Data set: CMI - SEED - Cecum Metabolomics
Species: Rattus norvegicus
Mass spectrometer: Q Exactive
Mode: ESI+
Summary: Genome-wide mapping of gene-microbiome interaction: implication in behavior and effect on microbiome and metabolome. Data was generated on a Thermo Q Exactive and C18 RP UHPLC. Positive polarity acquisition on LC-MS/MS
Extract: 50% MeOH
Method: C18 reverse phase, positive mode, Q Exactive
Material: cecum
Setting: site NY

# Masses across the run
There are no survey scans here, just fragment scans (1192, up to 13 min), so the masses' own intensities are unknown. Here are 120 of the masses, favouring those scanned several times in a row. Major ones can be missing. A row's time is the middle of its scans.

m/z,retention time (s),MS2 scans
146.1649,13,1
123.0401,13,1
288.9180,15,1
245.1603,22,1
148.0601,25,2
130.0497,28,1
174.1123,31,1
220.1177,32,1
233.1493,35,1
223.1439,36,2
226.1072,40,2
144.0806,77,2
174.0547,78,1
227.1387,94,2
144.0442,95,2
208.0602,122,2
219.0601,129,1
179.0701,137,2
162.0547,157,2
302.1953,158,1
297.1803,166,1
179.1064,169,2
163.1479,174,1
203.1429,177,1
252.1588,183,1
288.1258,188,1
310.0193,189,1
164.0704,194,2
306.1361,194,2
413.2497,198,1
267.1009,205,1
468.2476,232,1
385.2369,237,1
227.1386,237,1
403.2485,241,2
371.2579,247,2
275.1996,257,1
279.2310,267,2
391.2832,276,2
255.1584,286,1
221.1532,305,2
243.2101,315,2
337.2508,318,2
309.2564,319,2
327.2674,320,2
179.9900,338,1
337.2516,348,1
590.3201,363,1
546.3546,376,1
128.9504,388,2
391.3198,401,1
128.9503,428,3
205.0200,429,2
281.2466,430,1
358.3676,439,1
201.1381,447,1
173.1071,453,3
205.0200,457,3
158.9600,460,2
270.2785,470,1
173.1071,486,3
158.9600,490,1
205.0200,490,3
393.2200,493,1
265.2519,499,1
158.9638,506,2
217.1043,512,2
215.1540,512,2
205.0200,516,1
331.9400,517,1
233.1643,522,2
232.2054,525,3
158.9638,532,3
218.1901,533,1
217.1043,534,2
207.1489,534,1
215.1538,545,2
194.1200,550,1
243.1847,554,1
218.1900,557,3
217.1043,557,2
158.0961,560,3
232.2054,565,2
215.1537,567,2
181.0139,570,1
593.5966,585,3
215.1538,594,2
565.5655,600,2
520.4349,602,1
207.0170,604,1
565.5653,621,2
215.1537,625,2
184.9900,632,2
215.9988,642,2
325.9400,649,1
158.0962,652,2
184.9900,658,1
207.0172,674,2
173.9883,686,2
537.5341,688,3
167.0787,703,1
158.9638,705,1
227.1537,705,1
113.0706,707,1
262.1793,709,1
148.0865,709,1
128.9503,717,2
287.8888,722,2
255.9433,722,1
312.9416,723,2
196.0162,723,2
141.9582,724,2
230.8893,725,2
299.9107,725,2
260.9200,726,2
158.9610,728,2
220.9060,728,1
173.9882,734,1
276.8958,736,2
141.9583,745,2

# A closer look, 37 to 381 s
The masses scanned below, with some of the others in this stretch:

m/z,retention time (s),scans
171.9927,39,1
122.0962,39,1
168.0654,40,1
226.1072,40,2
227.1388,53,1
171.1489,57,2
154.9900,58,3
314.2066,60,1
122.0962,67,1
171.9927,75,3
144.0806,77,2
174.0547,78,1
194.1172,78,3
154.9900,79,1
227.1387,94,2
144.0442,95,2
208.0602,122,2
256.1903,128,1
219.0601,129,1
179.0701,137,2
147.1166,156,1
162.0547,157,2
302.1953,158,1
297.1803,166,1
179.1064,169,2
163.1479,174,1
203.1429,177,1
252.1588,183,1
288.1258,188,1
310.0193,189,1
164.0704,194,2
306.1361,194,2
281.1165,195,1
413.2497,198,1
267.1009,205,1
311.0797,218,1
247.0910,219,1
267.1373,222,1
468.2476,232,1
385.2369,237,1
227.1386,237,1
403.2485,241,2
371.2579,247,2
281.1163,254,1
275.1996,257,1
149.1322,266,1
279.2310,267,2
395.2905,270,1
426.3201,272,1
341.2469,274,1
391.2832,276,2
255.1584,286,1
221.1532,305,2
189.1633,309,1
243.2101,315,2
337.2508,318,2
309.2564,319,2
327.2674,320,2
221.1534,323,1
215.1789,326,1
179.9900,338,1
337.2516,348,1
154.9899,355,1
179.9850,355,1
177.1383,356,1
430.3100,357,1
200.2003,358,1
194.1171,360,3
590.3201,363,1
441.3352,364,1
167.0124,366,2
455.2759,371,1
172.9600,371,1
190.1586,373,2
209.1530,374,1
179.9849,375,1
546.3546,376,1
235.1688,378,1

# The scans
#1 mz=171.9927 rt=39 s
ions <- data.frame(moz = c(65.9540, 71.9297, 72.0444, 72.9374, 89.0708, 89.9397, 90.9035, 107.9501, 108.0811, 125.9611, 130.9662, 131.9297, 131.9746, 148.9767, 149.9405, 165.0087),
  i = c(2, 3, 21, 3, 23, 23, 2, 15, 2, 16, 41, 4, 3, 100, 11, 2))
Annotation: Likely inorganic or metal-containing ion. Estimated probability 0.80.

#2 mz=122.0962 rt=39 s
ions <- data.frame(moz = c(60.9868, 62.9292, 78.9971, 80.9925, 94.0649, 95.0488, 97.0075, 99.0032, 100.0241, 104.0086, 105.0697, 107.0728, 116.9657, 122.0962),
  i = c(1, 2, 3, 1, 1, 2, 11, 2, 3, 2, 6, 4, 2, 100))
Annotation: Ion C8H12N+, likely [M+H]+ of C8H11N; structure open.

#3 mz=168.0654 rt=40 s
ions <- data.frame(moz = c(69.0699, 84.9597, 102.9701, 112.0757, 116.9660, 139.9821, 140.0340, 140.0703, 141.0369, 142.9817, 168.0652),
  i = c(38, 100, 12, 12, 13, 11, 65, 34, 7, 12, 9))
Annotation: Best ion formula, uncertain: C8H10NO3+. Estimated probability 0.50.
Annotated peaks:
  168.0652: precursor
  140.0703: C7H10NO2+
  140.0340: C6H6NO3+
  112.0757: C6H10NO+
  69.0699: C5H9+

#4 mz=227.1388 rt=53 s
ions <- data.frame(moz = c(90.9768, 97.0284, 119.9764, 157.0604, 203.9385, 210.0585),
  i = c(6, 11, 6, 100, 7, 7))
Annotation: [M+H]+ of C11H18N2O3; best candidate, uncertain: pentobarbital, CCCC(C)C1(CC)C(=O)NC(=O)NC1=O. A better scan would help confirm this. Estimated probability 0.60.
Candidates for C11H18N2O3 [M+H]+, with the chance of each:
  pentobarbital, CCCC(C)C1(CC)C(=O)NC(=O)NC1=O 60%
  5-ethyl-5-pentan-3-yl-1,3-diazinane-2,4,6-trione, CCC(CC)C1(CC)C(=O)NC(=O)NC1=O 6%
  Amobarbital, CCC1(CCC(C)C)C(=O)N=C(O)NC1=O 4%
  5-ethyl-5-(2-methylbutan-2-yl)-1,3-diazinane-2,4,6-trione, CCC(C)(C)C1(CC)C(=O)NC(=O)NC1=O 3%
  something else 27%
Annotated peaks:
  157.0604: C6H9N2O3+
  97.0284: C5H5O2+

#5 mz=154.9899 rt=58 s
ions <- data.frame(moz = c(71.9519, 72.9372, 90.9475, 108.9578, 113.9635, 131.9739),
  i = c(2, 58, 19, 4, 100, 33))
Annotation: Likely inorganic or metal-containing ion. Estimated probability 0.80.

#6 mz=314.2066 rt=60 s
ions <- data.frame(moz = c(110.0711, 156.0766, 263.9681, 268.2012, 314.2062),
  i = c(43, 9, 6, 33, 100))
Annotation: Ion C15H28N3O4+, likely [M+H]+ of C15H27N3O4; structure open. Estimated probability 0.72. Likely class: Carboxylic acids and derivatives.
Candidates for C15H27N3O4 [M+H]+, with the chance of each:
  CCCCCC(O)C(CCO)n1cnc(CC(N)C(=O)O)c1 (in silico) 15%
  something else 85%
Annotated peaks:
  314.2062: precursor
  268.2012: C14H26N3O2+
  156.0766: C6H10N3O2+
  110.0711: C5H8N3+

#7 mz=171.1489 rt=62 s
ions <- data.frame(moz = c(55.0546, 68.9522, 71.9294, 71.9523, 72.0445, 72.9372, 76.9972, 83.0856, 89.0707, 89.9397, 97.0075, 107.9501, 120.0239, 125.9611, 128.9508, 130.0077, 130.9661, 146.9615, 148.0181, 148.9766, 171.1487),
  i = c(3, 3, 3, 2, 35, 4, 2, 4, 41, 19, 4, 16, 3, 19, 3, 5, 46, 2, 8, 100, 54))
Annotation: Best ion formula, uncertain: C9H19N2O+. Some main peaks are unassigned, so the spectrum may be mixed.

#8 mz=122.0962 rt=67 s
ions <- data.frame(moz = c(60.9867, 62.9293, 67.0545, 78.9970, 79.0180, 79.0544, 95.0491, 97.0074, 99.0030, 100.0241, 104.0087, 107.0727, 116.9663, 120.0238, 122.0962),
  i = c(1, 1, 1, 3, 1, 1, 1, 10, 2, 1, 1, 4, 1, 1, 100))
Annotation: Best ion formula, uncertain: C8H12N+.

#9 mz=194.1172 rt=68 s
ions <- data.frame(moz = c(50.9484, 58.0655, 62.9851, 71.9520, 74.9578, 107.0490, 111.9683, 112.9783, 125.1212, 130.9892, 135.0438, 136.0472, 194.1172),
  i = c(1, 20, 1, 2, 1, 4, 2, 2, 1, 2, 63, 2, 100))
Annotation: [M]+ of C11H16NO2; best candidate, uncertain: (4-carboxyphenyl)methyl-trimethylazanium, C[N+](C)(C)Cc1ccc(C(=O)O)cc1. Estimated probability 0.58.
Candidates for C11H16NO2 [M]+, with the chance of each:
  (4-carboxyphenyl)methyl-trimethylazanium, C[N+](C)(C)Cc1ccc(C(=O)O)cc1 58%
  (3-carboxyphenyl)methyl-trimethylazanium, C[N+](C)(C)Cc1cccc(C(=O)O)c1 6%
  something else 36%
Annotated peaks:
  194.1172: precursor
  135.0438: C8H7O2+
  107.0490: C7H7O+
  58.0655: C3H8N+

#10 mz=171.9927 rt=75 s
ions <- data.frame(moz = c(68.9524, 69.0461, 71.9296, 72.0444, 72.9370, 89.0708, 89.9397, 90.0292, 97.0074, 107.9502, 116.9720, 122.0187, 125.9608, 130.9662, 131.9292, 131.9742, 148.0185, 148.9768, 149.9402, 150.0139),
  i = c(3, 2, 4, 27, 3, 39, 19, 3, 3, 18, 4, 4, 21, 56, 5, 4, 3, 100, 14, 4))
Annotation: Likely inorganic or metal-containing ion. Estimated probability 0.80.

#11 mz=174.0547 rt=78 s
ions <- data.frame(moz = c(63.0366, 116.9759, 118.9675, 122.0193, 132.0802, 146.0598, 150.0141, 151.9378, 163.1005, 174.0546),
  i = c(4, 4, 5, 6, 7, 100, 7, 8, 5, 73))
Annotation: Ion C10H8NO2+, likely [M+H]+ of C10H7NO2; structure open. A better scan would help confirm this. Estimated probability 0.88.
Candidates for C10H7NO2 [M+H]+, with the chance of each:
  2-quinolinecarboxylic acid, O=C(O)c1ccc2ccccc2n1 15%
  N-Phenylmaleimide, O=C1C=CC(=O)N1c1ccccc1 4%
  8-hydroxyisoquinoline-5-carbaldehyde, O=Cc1ccc(O)c2cnccc12 4%
  something else 77%
Annotated peaks:
  174.0546: precursor
  146.0598: C9H8NO+

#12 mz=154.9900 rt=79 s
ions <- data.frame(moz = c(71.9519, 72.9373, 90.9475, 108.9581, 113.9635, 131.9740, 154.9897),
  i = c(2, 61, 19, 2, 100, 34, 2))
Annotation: Likely inorganic or metal-containing ion. Estimated probability 0.80.

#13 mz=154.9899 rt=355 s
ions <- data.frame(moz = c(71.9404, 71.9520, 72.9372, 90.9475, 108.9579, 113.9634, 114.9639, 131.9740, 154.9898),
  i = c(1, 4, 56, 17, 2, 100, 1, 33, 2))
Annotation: Likely inorganic or metal-containing ion. Estimated probability 0.80.

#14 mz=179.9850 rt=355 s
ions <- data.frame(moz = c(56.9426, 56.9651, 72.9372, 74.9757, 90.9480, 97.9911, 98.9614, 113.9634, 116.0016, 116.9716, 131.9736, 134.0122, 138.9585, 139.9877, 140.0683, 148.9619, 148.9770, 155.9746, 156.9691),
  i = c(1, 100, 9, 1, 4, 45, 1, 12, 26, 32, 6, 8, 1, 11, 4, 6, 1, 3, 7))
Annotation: Likely inorganic or metal-containing ion. Estimated probability 0.80.

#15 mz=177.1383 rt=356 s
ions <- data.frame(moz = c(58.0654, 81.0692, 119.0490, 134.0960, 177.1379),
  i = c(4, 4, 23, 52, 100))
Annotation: Ion C11H17N2+, likely [M+H]+ of C11H16N2; structure open. Estimated probability 0.89.
Candidates for C11H16N2 [M+H]+, with the chance of each:
  1-(3-Methylphenyl)piperazine, Cc1cccc(N2CCNCC2)c1 20%
  1-(4-methylphenyl)piperazine, Cc1ccc(N2CCNCC2)cc1 5%
  Ortho-Methylphenylpiperazine, Cc1ccccc1N1CCNCC1 3%
  1-methyl-3-phenylpiperazine, CN1CCNC(c2ccccc2)C1 3%
  something else 69%
Annotated peaks:
  177.1379: precursor
  134.0960: C9H12N+
  81.0692: C6H9+
  58.0654: C3H8N+

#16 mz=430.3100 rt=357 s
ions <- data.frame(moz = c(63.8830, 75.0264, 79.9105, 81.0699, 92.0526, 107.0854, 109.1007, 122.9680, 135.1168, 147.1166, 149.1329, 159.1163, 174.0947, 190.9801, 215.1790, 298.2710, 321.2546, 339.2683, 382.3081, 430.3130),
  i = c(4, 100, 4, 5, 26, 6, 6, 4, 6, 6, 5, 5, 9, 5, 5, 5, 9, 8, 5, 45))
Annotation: Small ions: 159.1163 C12H15+, 147.1166 C11H15+, 135.1168 C10H15+, 109.1007 C8H13+, 107.0854 C8H11+.

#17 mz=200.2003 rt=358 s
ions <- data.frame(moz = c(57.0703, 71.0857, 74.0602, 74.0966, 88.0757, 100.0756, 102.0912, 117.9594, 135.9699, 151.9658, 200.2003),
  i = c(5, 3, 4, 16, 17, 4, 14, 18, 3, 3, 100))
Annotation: Ion C12H26NO+, likely [M+H]+ of C12H25NO; structure open. Estimated probability 1.00. Likely class: Fatty Acyls.
Candidates for C12H25NO [M+H]+, with the chance of each:
  N,N-diethyloctanamide, CCCCCCCC(=O)N(CC)CC 9%
  Dodecanamide, CCCCCCCCCCCC(N)=O 7%
  something else 84%
Annotated peaks:
  200.2003: precursor
  102.0912: C5H12NO+
  100.0756: C5H10NO+
  88.0757: C4H10NO+
  74.0966: C4H12N+
  74.0602: C3H8NO+
  71.0857: C5H11+
  57.0703: C4H9+

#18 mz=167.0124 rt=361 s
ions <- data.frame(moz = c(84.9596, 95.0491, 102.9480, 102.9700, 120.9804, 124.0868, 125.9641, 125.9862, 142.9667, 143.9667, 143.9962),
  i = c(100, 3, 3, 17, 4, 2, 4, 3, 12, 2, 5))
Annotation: Likely inorganic or metal-containing ion. Estimated probability 0.80.

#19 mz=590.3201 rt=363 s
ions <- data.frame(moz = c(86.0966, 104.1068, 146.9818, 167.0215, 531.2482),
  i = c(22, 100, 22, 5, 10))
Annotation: Tentatively the lipid LPC 22:6 (C30H50NO7P, [M+Na]+). Estimated probability 0.60.
Annotated peaks:
  531.2482: C27H41NaO7P+
  146.9818: C2H5NaO4P+
  104.1068: C5H14NO+
  86.0966: C5H12N+

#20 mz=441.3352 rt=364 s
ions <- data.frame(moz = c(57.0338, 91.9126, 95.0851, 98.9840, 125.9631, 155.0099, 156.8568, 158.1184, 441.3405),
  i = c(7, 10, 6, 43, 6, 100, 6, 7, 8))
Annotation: The ion is C29H45O3+. A better scan would help confirm this. Some main peaks are unassigned, so the spectrum may be mixed.

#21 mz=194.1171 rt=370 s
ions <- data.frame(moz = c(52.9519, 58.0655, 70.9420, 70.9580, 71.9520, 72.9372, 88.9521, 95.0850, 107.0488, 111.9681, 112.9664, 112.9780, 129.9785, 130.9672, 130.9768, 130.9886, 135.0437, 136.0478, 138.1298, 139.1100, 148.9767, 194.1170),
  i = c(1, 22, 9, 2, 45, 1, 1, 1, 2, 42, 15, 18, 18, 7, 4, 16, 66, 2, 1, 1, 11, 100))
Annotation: Ion C11H16NO2+, likely [M]+ of C11H16NO2; structure open.

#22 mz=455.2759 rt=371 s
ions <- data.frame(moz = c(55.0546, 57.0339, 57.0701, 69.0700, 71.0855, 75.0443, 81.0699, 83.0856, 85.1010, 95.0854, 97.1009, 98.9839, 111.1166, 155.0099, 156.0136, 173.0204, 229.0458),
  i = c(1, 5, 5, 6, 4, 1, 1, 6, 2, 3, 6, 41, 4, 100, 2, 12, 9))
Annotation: Tentatively the lipid LPG O-15:1 (C21H43O8P, [M+H]+). Estimated probability 0.51.
Annotated peaks:
  229.0458: C6H14O7P+
  173.0204: C3H10O6P+
  155.0099: C3H8O5P+
  98.9839: H4O4P+
  97.1009: C7H13+
  83.0856: C6H11+
  71.0855: C5H11+
  69.0700: C5H9+
  57.0701: C4H9+
  57.0339: C3H5O+

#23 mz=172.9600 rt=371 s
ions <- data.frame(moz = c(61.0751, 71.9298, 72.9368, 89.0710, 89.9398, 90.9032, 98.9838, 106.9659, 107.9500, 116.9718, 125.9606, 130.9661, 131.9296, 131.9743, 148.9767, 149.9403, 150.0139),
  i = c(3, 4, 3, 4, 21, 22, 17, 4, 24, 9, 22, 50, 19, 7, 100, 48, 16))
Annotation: Likely inorganic or metal-containing ion. Estimated probability 0.80.

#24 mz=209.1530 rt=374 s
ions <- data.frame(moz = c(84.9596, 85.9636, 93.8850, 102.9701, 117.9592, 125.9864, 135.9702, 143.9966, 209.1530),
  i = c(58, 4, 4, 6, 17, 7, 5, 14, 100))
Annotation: Likely inorganic or metal-containing ion. A better scan would help confirm this. Estimated probability 0.78.

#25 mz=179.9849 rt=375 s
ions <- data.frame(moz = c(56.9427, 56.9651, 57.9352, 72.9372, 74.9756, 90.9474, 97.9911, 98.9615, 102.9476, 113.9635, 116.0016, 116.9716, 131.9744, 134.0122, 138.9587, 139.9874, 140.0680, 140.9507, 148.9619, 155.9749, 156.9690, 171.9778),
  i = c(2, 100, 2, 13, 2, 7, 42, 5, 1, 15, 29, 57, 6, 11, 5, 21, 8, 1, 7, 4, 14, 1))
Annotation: Likely inorganic or metal-containing ion. Estimated probability 0.80.

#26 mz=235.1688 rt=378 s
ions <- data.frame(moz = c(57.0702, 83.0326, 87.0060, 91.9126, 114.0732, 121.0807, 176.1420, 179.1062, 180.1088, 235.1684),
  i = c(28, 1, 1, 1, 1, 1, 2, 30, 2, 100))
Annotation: [M+H]+ of C15H22O2; best candidate, uncertain: 3,5-Ditert-butyl-4-hydroxybenzaldehyde, CC(C)(C)c1cc(C=O)cc(C(C)(C)C)c1O. Estimated probability 0.69.
Candidates for C15H22O2 [M+H]+, with the chance of each:
  3,5-Ditert-butyl-4-hydroxybenzaldehyde, CC(C)(C)c1cc(C=O)cc(C(C)(C)C)c1O 69%
  3,5-Di-tert-butylsalicylaldehyde, CC(C)(C)c1cc(C=O)c(O)c(C(C)(C)C)c1 19%
  3,5-Di-tert-butylbenzoic acid, CC(C)(C)c1cc(C(=O)O)cc(C(C)(C)C)c1 3%
  something else 9%
Annotated peaks:
  235.1684: precursor
  179.1062: C11H15O2+
  57.0702: C4H9+

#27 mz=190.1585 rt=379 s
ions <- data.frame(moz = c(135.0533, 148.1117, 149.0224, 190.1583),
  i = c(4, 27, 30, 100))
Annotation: The ion is C13H20N+. A better scan would help confirm this.

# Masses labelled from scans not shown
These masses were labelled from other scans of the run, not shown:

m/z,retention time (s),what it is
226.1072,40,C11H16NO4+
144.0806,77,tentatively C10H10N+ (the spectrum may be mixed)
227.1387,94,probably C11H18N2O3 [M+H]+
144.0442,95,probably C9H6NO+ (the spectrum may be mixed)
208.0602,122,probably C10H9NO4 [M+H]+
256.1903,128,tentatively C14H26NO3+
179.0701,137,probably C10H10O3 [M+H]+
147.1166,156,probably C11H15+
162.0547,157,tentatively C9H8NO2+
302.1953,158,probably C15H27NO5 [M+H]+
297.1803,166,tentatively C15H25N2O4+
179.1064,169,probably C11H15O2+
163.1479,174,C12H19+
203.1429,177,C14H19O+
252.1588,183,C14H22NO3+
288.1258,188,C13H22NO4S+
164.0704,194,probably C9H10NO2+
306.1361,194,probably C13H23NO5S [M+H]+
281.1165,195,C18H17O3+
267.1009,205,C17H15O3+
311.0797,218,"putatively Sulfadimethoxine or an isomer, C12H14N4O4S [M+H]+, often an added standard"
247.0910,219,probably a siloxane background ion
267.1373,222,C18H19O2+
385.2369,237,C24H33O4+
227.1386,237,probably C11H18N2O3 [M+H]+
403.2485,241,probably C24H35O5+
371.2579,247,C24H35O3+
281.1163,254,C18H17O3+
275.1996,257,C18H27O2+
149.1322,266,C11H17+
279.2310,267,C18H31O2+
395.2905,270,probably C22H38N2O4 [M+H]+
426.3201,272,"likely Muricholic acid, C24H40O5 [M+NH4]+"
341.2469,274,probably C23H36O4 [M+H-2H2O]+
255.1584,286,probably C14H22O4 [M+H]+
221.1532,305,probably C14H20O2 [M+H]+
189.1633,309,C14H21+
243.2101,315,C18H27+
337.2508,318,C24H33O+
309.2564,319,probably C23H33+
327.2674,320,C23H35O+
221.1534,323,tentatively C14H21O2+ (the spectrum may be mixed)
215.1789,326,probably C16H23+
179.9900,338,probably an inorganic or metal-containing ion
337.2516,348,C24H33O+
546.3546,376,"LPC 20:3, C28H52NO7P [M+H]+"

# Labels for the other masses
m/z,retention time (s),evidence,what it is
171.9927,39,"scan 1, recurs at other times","probably an inorganic or metal-containing ion (perhaps background, or a peak's tail)"
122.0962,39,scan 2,probably C8H11N [M+H]+
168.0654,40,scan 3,tentatively C8H10NO3+
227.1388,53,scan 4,"tentatively pentobarbital, C11H18N2O3 [M+H]+"
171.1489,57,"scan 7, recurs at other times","tentatively C9H19N2O+ (the spectrum may be mixed) (perhaps background, or a peak's tail)"
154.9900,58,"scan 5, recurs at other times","probably an inorganic or metal-containing ion (perhaps background, or a peak's tail)"
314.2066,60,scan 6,probably C15H27N3O4 [M+H]+
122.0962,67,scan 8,tentatively C8H12N+
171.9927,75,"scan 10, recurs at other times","probably an inorganic or metal-containing ion (perhaps background, or a peak's tail)"
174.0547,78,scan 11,probably C10H7NO2 [M+H]+
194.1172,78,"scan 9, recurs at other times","tentatively (4-carboxyphenyl)methyl-trimethylazanium, C11H16NO2 [M]+, usually a lab contaminant (perhaps background, or a peak's tail)"
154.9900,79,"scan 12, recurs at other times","probably an inorganic or metal-containing ion (perhaps background, or a peak's tail)"
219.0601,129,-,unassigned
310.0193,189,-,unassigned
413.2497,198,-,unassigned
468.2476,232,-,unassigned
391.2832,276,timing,probably [M+H-H2O]+ of the molecule that gives 426.3201 (likely Muricholic acid)
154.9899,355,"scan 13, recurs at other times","probably an inorganic or metal-containing ion (perhaps background, or a peak's tail)"
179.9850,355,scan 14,probably an inorganic or metal-containing ion
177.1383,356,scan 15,probably C11H16N2 [M+H]+
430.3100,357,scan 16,unassigned
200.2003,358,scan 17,probably C12H25NO [M+H]+
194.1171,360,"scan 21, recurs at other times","probably C11H16NO2 [M]+ (perhaps background, or a peak's tail)"
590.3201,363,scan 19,"tentatively LPC 22:6, C30H50NO7P [M+Na]+"
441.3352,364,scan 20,probably C29H45O3+ (the spectrum may be mixed)
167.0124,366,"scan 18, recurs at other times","probably an inorganic or metal-containing ion (perhaps background, or a peak's tail)"
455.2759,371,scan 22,"tentatively LPG O-15:1, C21H43O8P [M+H]+"
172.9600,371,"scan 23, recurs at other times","probably an inorganic or metal-containing ion (perhaps background, or a peak's tail)"
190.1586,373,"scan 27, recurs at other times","probably C13H20N+ (perhaps background, or a peak's tail)"
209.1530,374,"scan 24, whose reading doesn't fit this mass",unassigned
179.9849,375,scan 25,probably an inorganic or metal-containing ion
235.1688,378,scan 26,"tentatively 3,5-Ditert-butyl-4-hydroxybenzaldehyde, C15H22O2 [M+H]+, usually a lab contaminant"

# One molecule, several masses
- At 272 s, 2 masses probably come from one molecule, likely Muricholic acid (C24H40O5): 426.3201 [M+NH4]+ and 391.2832 [M+H-H2O]+.